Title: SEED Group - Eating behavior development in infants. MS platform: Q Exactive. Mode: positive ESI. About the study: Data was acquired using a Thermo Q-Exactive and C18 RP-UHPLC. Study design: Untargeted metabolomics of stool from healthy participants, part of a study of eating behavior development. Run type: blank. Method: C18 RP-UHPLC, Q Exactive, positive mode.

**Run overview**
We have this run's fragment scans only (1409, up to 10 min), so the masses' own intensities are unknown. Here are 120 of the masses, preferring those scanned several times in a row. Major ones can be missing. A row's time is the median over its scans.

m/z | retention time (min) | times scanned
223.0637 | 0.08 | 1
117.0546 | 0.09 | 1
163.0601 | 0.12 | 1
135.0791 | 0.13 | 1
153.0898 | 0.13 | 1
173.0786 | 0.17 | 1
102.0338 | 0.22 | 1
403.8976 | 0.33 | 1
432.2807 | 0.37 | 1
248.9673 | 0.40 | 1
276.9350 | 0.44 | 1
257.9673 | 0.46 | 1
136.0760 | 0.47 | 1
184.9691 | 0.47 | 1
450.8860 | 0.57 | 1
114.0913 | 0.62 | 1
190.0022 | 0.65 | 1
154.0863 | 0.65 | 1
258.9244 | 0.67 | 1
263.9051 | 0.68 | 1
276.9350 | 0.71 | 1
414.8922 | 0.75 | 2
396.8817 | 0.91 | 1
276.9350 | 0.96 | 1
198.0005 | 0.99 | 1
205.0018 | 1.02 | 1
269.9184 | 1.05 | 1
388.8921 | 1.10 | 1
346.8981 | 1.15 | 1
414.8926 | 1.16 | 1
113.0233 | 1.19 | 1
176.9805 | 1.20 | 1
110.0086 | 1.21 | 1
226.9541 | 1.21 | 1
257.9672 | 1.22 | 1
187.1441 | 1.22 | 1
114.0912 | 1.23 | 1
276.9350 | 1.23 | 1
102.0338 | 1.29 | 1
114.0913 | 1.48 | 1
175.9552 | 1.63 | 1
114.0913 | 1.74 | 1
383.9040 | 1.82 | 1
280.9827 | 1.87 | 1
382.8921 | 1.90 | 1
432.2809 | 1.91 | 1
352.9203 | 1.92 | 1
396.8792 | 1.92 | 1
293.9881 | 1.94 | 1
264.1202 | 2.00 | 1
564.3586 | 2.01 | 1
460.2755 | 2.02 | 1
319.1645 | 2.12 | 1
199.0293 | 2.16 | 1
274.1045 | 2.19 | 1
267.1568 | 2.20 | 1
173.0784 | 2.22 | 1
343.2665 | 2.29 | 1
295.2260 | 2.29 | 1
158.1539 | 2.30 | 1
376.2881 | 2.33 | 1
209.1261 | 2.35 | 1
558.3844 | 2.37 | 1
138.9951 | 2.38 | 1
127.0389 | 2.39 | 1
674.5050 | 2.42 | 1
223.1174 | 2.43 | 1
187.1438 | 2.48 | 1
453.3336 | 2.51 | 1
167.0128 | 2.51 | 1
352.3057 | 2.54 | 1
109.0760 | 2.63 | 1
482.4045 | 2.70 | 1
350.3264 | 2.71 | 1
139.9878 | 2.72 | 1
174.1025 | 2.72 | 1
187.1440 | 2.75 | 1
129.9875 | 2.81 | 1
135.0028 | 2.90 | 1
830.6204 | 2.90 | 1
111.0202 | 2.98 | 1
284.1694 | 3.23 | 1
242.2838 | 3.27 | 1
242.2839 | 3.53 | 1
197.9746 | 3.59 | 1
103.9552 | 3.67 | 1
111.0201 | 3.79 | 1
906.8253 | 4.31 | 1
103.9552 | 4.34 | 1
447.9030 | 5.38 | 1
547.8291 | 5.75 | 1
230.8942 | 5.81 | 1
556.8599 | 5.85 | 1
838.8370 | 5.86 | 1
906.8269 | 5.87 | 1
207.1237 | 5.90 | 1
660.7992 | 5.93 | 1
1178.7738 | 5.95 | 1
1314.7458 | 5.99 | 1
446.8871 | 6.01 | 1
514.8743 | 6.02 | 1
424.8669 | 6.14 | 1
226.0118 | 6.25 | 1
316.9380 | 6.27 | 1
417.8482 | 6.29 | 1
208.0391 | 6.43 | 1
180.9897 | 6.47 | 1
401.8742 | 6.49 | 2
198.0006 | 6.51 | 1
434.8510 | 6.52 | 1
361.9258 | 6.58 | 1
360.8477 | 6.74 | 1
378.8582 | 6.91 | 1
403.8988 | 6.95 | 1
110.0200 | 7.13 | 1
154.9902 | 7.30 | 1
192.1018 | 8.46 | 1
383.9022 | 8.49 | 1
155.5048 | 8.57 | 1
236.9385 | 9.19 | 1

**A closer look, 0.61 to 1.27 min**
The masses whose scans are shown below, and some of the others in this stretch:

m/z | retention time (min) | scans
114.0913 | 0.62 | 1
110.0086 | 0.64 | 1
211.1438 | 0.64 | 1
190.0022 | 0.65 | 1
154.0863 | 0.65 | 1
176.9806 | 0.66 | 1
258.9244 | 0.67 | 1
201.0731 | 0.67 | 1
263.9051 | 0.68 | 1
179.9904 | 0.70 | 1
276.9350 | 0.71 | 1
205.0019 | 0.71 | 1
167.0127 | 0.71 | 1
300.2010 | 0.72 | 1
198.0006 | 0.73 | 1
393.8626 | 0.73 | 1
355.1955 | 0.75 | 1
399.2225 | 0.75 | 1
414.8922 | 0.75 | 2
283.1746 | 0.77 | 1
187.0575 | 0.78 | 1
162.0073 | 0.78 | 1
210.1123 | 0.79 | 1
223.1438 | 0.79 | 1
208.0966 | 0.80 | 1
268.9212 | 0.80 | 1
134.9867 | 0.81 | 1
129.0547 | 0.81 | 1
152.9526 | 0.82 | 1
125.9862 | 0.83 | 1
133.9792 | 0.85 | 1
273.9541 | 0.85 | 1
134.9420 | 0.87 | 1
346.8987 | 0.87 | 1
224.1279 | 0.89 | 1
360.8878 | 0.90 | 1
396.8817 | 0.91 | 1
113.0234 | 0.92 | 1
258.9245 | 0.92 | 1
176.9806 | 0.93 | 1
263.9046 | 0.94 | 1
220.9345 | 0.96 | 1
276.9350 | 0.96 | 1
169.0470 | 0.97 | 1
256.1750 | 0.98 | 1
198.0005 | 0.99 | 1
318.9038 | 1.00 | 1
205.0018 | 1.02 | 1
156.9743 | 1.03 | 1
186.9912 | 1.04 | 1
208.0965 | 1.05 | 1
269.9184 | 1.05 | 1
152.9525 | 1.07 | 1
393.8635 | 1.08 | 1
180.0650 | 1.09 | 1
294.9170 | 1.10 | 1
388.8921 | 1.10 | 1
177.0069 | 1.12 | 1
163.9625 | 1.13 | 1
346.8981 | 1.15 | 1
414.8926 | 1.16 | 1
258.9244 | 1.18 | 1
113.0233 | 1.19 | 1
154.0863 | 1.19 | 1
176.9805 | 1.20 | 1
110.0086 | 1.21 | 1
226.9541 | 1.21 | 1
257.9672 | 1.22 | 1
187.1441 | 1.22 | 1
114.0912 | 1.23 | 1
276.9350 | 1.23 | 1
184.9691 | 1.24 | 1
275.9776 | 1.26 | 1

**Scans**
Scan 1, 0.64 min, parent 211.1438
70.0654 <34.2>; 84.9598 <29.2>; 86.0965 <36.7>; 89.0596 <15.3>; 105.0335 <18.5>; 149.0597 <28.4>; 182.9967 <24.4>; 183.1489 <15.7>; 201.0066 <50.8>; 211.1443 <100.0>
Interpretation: Neutral losses: CO to 183.1489. Composition C11H19N2O2+; not identified further. Class: Carboxylic acids and derivatives.
Structure candidates for C11H18N2O2 [M+H]+, most likely first:
- Cyclo(proline-leucine), CC(C)CC1NC(=O)C2CCCN2C1=O 13%
- none of these 87%

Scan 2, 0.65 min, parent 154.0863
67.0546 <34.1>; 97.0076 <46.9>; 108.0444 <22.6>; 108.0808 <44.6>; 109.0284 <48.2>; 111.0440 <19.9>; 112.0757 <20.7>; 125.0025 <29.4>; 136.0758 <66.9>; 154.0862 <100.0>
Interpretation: Composition C8H12NO2+; not identified further.

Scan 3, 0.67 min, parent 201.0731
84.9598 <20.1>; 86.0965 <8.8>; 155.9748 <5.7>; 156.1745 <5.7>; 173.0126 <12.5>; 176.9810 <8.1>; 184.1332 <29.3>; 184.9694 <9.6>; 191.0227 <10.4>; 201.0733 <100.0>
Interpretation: Formula: undetermined. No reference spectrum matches.

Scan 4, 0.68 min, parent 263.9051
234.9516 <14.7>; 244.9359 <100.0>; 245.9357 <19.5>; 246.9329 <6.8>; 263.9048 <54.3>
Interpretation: Reads as inorganic or metal-containing ion.

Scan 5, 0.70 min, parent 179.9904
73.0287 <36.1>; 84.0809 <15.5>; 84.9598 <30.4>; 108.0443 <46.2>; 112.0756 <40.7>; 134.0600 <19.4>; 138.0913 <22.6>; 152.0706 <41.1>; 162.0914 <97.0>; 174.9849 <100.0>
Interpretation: Reads as inorganic or metal-containing ion. This scan alone may not settle the call.

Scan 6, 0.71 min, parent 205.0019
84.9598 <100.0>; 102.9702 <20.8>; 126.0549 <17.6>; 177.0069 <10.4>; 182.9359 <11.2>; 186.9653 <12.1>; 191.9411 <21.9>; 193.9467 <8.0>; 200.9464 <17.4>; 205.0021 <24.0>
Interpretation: Reads as calcium adduct ion (CaC6H8NO3Na+).

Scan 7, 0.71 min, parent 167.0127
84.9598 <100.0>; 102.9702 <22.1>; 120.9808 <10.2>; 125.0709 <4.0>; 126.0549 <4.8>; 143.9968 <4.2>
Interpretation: Reads as inorganic or metal-containing ion.

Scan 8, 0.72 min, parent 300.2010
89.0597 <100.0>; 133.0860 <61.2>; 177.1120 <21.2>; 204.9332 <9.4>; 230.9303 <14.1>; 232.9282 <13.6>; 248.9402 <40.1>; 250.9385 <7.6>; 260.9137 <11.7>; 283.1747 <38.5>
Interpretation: Neutral losses: NH3 to 283.1747. [M+NH4]+ of C12H26O7, probably Hexaethylene glycol, OCCOCCOCCOCCOCCOCCO.
Structure candidates for C12H26O7 [M+NH4]+, most likely first:
- Hexaethylene glycol, OCCOCCOCCOCCOCCOCCO 80%
- none of these 20%

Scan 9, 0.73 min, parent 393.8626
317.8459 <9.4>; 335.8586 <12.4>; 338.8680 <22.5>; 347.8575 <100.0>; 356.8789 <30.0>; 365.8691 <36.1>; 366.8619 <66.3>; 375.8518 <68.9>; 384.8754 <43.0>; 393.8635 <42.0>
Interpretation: Neutral losses: H2O to 375.8518, CO to 365.8691, CH2O2 to 347.8575. Tentative composition C13H4BrCl2NNaO3+.

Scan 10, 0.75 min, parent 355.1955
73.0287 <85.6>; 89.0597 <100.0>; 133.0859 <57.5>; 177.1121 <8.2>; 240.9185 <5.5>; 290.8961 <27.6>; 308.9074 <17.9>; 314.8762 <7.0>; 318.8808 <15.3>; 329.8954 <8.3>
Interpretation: Assigned product ions: 89.0597 C4H9O2+, 73.0287 C3H5O2+. Likely formula C15H30O9 ([M+H]+, ion C15H31O9+).
Structure candidates for C15H30O9 [M+H]+, most likely first:
- O=C(O)CCOCCOCCOCCOCCOCCOCCO 27%
- O=COCCOCCOCCOCCOCCOCCOCCO (in silico) 12%
- none of these 61%

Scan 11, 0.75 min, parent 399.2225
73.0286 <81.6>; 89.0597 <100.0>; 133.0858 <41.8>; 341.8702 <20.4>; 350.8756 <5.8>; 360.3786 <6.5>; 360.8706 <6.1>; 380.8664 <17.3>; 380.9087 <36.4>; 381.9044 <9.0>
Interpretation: Tentative composition C17H35O10+. This spectrum alone may not be enough to confirm it.
Structure candidates for C17H34O10 [M+H]+, most likely first:
- O=COCCOCCOCCOCCOCCOCCOCCOCCO (in silico) 7%
- O=C(O)CCOCCOCCOCCOCCOCCOCCOCCO 7%
- none of these 86%

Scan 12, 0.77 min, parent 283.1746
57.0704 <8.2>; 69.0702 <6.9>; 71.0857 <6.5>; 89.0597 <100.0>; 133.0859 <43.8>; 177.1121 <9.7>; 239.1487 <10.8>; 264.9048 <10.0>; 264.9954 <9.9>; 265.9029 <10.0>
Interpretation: Assigned product ions: 239.1487 C10H23O6+, 133.0859 C6H13O3+, 89.0597 C4H9O2+. [M+H]+ of C12H26O7. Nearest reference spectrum Hexaethylene glycol, OCCOCCOCCOCCOCCOCCO; the fit is partial, so an isomer is as likely. Class: Organic oxygen compounds / Organooxygen compounds.

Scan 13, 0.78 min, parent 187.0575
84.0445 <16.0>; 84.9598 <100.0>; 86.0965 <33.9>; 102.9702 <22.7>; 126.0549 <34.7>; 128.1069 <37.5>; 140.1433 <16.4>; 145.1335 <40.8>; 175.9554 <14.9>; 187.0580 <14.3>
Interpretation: By mass alone: 84.0445 C4H6NO+. Formula: undetermined. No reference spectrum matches.

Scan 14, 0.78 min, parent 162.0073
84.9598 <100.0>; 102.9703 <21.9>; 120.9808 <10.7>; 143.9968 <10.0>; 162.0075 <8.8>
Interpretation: Reads as inorganic or metal-containing ion.

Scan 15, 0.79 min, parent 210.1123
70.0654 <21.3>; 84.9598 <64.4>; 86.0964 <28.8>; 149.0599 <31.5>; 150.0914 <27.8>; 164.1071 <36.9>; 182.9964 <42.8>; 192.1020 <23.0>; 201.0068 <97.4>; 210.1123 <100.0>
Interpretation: Neutral losses: H2O to 192.1020, CH2O2 to 164.1071, C2H4O2 to 150.0914. Peaks explained: 164.1071 C10H14NO+, 149.0599 C9H9O2+, 86.0964 C5H12N+. Composition C11H16NO3+; not identified further.

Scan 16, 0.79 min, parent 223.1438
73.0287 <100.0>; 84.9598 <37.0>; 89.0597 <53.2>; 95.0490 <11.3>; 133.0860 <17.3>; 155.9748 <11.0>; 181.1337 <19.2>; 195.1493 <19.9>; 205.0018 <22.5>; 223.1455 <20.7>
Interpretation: Neutral losses: CO to 195.1493, C2H2O to 181.1337. Tentative composition C12H19N2O2+. This scan alone may not settle the call.

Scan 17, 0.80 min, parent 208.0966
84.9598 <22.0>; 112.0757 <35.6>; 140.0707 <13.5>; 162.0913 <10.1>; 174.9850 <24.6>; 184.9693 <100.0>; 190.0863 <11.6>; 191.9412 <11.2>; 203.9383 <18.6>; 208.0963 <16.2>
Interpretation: Neutral losses: H2O to 190.0863, CH2O2 to 162.0913. Tentative composition C11H14NO3+. Some main peaks are unassigned, so the spectrum may be mixed.

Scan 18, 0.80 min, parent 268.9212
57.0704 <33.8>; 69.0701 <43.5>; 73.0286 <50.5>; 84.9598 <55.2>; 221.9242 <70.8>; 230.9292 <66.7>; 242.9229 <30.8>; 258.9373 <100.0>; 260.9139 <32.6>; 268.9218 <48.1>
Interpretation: Reads as inorganic or metal-containing ion. This scan alone may not settle the call.

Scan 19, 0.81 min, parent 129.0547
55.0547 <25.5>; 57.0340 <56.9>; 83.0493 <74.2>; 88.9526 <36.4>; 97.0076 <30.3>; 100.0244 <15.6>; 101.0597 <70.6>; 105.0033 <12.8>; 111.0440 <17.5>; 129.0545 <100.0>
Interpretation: Neutral losses: H2O to 111.0440, CO to 101.0597, CH2O2 to 83.0493, C2H2O3 to 55.0547. By mass alone: 111.0440 C6H7O2+, 101.0597 C5H9O2+, 83.0493 C5H7O+, 57.0340 C3H5O+, 55.0547 C4H7+. Formula: undetermined. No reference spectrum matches.

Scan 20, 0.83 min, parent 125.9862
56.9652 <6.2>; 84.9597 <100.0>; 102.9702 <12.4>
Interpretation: Reads as calcium adduct ion (CaC3H4NO2+).

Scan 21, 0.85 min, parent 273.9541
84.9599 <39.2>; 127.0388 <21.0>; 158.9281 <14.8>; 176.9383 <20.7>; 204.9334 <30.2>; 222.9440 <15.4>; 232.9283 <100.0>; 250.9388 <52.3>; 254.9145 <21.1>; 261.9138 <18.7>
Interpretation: Reads as inorganic or metal-containing ion.

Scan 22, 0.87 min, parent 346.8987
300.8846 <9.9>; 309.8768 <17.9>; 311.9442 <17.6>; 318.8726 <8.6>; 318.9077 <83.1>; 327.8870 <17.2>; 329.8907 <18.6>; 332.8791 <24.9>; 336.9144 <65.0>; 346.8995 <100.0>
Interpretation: Reads as inorganic or metal-containing ion.

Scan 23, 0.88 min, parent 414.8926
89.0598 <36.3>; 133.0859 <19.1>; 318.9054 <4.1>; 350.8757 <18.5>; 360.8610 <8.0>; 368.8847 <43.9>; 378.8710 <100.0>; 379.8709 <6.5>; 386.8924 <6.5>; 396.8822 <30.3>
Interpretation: Reads as inorganic or metal-containing ion.

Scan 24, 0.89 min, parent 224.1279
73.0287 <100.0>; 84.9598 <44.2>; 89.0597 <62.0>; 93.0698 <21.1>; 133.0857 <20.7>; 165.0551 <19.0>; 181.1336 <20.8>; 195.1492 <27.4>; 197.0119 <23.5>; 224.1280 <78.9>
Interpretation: Composition C12H18NO3+; not identified further.

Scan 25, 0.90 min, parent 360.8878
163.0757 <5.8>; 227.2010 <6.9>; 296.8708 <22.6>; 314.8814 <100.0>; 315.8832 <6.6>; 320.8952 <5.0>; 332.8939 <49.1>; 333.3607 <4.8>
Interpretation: Reads as inorganic or metal-containing ion.

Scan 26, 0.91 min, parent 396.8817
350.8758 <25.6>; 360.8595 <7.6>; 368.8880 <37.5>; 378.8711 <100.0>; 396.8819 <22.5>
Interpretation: Reads as inorganic or metal-containing ion.

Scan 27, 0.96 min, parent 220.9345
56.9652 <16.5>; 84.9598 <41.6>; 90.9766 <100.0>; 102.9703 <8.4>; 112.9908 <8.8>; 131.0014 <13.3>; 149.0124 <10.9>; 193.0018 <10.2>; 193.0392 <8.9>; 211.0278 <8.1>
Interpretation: Reads as inorganic or metal-containing ion. This scan alone may not settle the call.

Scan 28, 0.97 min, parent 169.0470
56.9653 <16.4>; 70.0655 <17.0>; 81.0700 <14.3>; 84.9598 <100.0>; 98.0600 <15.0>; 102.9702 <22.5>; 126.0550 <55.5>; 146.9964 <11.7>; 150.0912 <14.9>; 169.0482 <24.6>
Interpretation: Formula: undetermined. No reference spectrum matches.

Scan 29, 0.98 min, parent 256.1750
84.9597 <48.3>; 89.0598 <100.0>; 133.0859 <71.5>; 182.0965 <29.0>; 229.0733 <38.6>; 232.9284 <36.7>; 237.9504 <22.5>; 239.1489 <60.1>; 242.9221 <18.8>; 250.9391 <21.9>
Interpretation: Neutral losses: NH3 to 239.1489. Composition C10H26NO6+; not identified further. This scan alone may not settle the call. Some main peaks are unassigned, so the spectrum may be mixed.

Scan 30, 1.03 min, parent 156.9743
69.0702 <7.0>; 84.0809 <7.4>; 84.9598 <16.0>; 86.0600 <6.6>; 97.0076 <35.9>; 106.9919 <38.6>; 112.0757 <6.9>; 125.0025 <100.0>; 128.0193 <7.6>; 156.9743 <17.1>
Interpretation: Formula: undetermined. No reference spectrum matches.

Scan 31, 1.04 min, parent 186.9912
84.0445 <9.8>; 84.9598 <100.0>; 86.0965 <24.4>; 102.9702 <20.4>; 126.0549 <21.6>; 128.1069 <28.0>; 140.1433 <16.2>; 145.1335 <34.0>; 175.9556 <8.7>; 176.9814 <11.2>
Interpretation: Formula: undetermined. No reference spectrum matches.

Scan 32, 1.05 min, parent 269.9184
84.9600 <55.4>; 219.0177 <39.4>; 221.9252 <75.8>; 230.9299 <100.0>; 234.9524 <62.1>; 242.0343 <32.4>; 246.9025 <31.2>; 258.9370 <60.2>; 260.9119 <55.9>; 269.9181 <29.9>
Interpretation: Formula: undetermined. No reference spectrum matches.

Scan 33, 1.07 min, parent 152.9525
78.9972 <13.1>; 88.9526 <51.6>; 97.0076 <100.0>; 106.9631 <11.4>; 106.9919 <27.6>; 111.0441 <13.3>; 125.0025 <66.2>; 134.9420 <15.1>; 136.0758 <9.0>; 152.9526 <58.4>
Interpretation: Reads as metal adduct ion.

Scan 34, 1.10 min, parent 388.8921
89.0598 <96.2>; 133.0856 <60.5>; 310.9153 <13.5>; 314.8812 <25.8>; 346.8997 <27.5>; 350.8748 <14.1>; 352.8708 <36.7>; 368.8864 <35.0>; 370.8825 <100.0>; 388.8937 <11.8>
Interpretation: Reads as inorganic or metal-containing ion.

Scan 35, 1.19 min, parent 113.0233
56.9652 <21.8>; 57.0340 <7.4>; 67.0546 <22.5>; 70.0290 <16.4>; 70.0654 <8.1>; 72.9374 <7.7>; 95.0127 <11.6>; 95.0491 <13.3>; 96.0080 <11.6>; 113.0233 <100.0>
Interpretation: Neutral losses: H2O to 95.0127. By mass alone: 95.0127 C5H3O2+, 57.0340 C3H5O+. Formula: undetermined. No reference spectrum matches.

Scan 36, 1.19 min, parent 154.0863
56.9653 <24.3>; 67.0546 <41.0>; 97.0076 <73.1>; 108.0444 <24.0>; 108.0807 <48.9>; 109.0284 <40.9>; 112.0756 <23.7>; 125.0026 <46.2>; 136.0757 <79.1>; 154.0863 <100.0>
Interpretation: Composition C8H12NO2+; not identified further.

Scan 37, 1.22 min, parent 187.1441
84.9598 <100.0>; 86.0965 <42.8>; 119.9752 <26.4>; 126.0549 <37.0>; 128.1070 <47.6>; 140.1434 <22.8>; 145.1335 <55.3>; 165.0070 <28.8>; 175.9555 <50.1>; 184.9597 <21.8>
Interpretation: Neutral losses: C2H2O to 145.1335. Tentative composition C9H19N2O2+. This scan alone may not settle the call. Some main peaks are unassigned, so the spectrum may be mixed.

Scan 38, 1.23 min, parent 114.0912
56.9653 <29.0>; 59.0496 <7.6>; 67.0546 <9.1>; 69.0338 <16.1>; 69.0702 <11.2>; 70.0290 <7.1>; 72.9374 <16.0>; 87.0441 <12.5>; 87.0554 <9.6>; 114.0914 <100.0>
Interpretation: Neutral losses: CH3NO to 69.0702, C2H7N to 69.0338. Assigned product ions: 69.0702 C5H9+, 69.0338 C4H5O+, 67.0546 C5H7+, 59.0496 C3H7O+. Likely formula C6H11NO ([M+H]+, ion C6H12NO+).

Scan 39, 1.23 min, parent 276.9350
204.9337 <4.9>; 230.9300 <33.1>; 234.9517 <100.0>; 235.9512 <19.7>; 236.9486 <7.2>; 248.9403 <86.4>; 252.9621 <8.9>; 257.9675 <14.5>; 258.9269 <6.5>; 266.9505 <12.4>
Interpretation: Reads as inorganic or metal-containing ion.

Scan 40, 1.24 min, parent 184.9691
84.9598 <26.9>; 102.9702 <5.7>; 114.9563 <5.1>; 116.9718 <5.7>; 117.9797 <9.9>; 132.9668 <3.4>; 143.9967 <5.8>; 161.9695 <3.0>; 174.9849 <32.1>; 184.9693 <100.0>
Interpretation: Reads as inorganic or metal-containing ion.

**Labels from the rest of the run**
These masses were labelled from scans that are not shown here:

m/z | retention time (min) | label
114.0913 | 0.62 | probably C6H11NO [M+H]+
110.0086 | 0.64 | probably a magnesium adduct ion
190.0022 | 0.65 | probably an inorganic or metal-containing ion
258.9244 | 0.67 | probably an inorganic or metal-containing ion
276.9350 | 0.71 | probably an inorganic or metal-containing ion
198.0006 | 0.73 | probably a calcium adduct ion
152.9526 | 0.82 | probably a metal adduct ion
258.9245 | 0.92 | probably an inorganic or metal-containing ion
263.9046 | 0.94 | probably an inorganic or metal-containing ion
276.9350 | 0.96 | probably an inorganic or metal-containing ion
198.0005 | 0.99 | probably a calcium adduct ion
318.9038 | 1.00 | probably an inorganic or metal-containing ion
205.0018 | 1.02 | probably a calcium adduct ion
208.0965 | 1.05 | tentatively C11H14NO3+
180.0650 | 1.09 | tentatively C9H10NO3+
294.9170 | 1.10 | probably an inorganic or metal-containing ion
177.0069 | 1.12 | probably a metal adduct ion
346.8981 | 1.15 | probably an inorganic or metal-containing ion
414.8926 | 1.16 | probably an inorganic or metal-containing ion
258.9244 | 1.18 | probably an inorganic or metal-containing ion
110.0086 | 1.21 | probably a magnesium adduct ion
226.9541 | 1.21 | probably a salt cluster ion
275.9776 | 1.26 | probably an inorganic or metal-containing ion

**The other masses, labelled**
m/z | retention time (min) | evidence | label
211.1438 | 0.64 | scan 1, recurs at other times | C11H19N2O2+ (perhaps background, or a peak's tail)
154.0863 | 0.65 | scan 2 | C8H12NO2+
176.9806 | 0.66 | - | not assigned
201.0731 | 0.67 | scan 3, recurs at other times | not assigned (perhaps background, or a peak's tail)
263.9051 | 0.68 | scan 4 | probably an inorganic or metal-containing ion
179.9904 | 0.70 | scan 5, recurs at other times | probably an inorganic or metal-containing ion (perhaps background, or a peak's tail)
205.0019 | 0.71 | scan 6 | probably a calcium adduct ion
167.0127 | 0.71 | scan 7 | probably an inorganic or metal-containing ion
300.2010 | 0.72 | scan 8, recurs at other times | likely Hexaethylene glycol, C12H26O7 [M+NH4]+, usually a lab contaminant (perhaps background, or a peak's tail)
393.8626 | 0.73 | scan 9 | tentatively C13H4BrCl2NNaO3+
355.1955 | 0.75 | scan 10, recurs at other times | probably C15H30O9 [M+H]+ (perhaps background, or a peak's tail)
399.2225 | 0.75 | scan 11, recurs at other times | tentatively C17H35O10+ (perhaps background, or a peak's tail)
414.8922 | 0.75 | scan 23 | probably an inorganic or metal-containing ion
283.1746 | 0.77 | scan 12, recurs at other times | tentatively Hexaethylene glycol or an isomer, C12H26O7 [M+H]+, usually a lab contaminant (perhaps background, or a peak's tail)
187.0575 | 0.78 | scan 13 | not assigned
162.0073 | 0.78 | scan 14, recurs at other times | probably an inorganic or metal-containing ion (perhaps background, or a peak's tail)
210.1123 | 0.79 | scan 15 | probably C11H16NO3+
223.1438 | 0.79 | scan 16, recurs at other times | tentatively C12H19N2O2+ (perhaps background, or a peak's tail)
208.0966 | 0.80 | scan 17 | tentatively C11H14NO3+ (the spectrum may be mixed)
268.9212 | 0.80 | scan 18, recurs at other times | probably an inorganic or metal-containing ion (perhaps background, or a peak's tail)
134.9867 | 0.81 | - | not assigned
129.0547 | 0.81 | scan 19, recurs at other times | not assigned (perhaps background, or a peak's tail)
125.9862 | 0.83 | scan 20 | probably a calcium adduct ion
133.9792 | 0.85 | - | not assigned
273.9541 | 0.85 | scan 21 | probably an inorganic or metal-containing ion
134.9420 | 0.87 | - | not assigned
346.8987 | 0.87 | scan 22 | probably an inorganic or metal-containing ion
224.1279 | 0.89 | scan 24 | C12H18NO3+
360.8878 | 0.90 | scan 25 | probably an inorganic or metal-containing ion
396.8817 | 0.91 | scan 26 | probably an inorganic or metal-containing ion
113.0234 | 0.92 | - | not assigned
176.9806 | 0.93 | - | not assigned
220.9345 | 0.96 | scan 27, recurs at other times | probably an inorganic or metal-containing ion (perhaps background, or a peak's tail)
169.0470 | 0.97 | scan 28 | not assigned
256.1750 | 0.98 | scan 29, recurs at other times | probably C10H26NO6+ (the spectrum may be mixed) (perhaps background, or a peak's tail)
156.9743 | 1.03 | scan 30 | not assigned
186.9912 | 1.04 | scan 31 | not assigned
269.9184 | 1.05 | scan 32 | not assigned
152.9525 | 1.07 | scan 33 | probably a metal adduct ion
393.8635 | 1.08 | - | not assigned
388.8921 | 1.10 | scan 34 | probably an inorganic or metal-containing ion
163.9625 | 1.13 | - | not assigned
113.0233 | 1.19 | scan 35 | not assigned
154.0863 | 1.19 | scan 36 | C8H12NO2+
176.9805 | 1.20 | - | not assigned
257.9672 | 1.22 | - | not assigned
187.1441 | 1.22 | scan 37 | tentatively C9H19N2O2+ (the spectrum may be mixed)
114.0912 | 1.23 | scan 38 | probably C6H11NO [M+H]+
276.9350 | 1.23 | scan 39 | probably an inorganic or metal-containing ion
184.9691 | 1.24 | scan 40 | probably an inorganic or metal-containing ion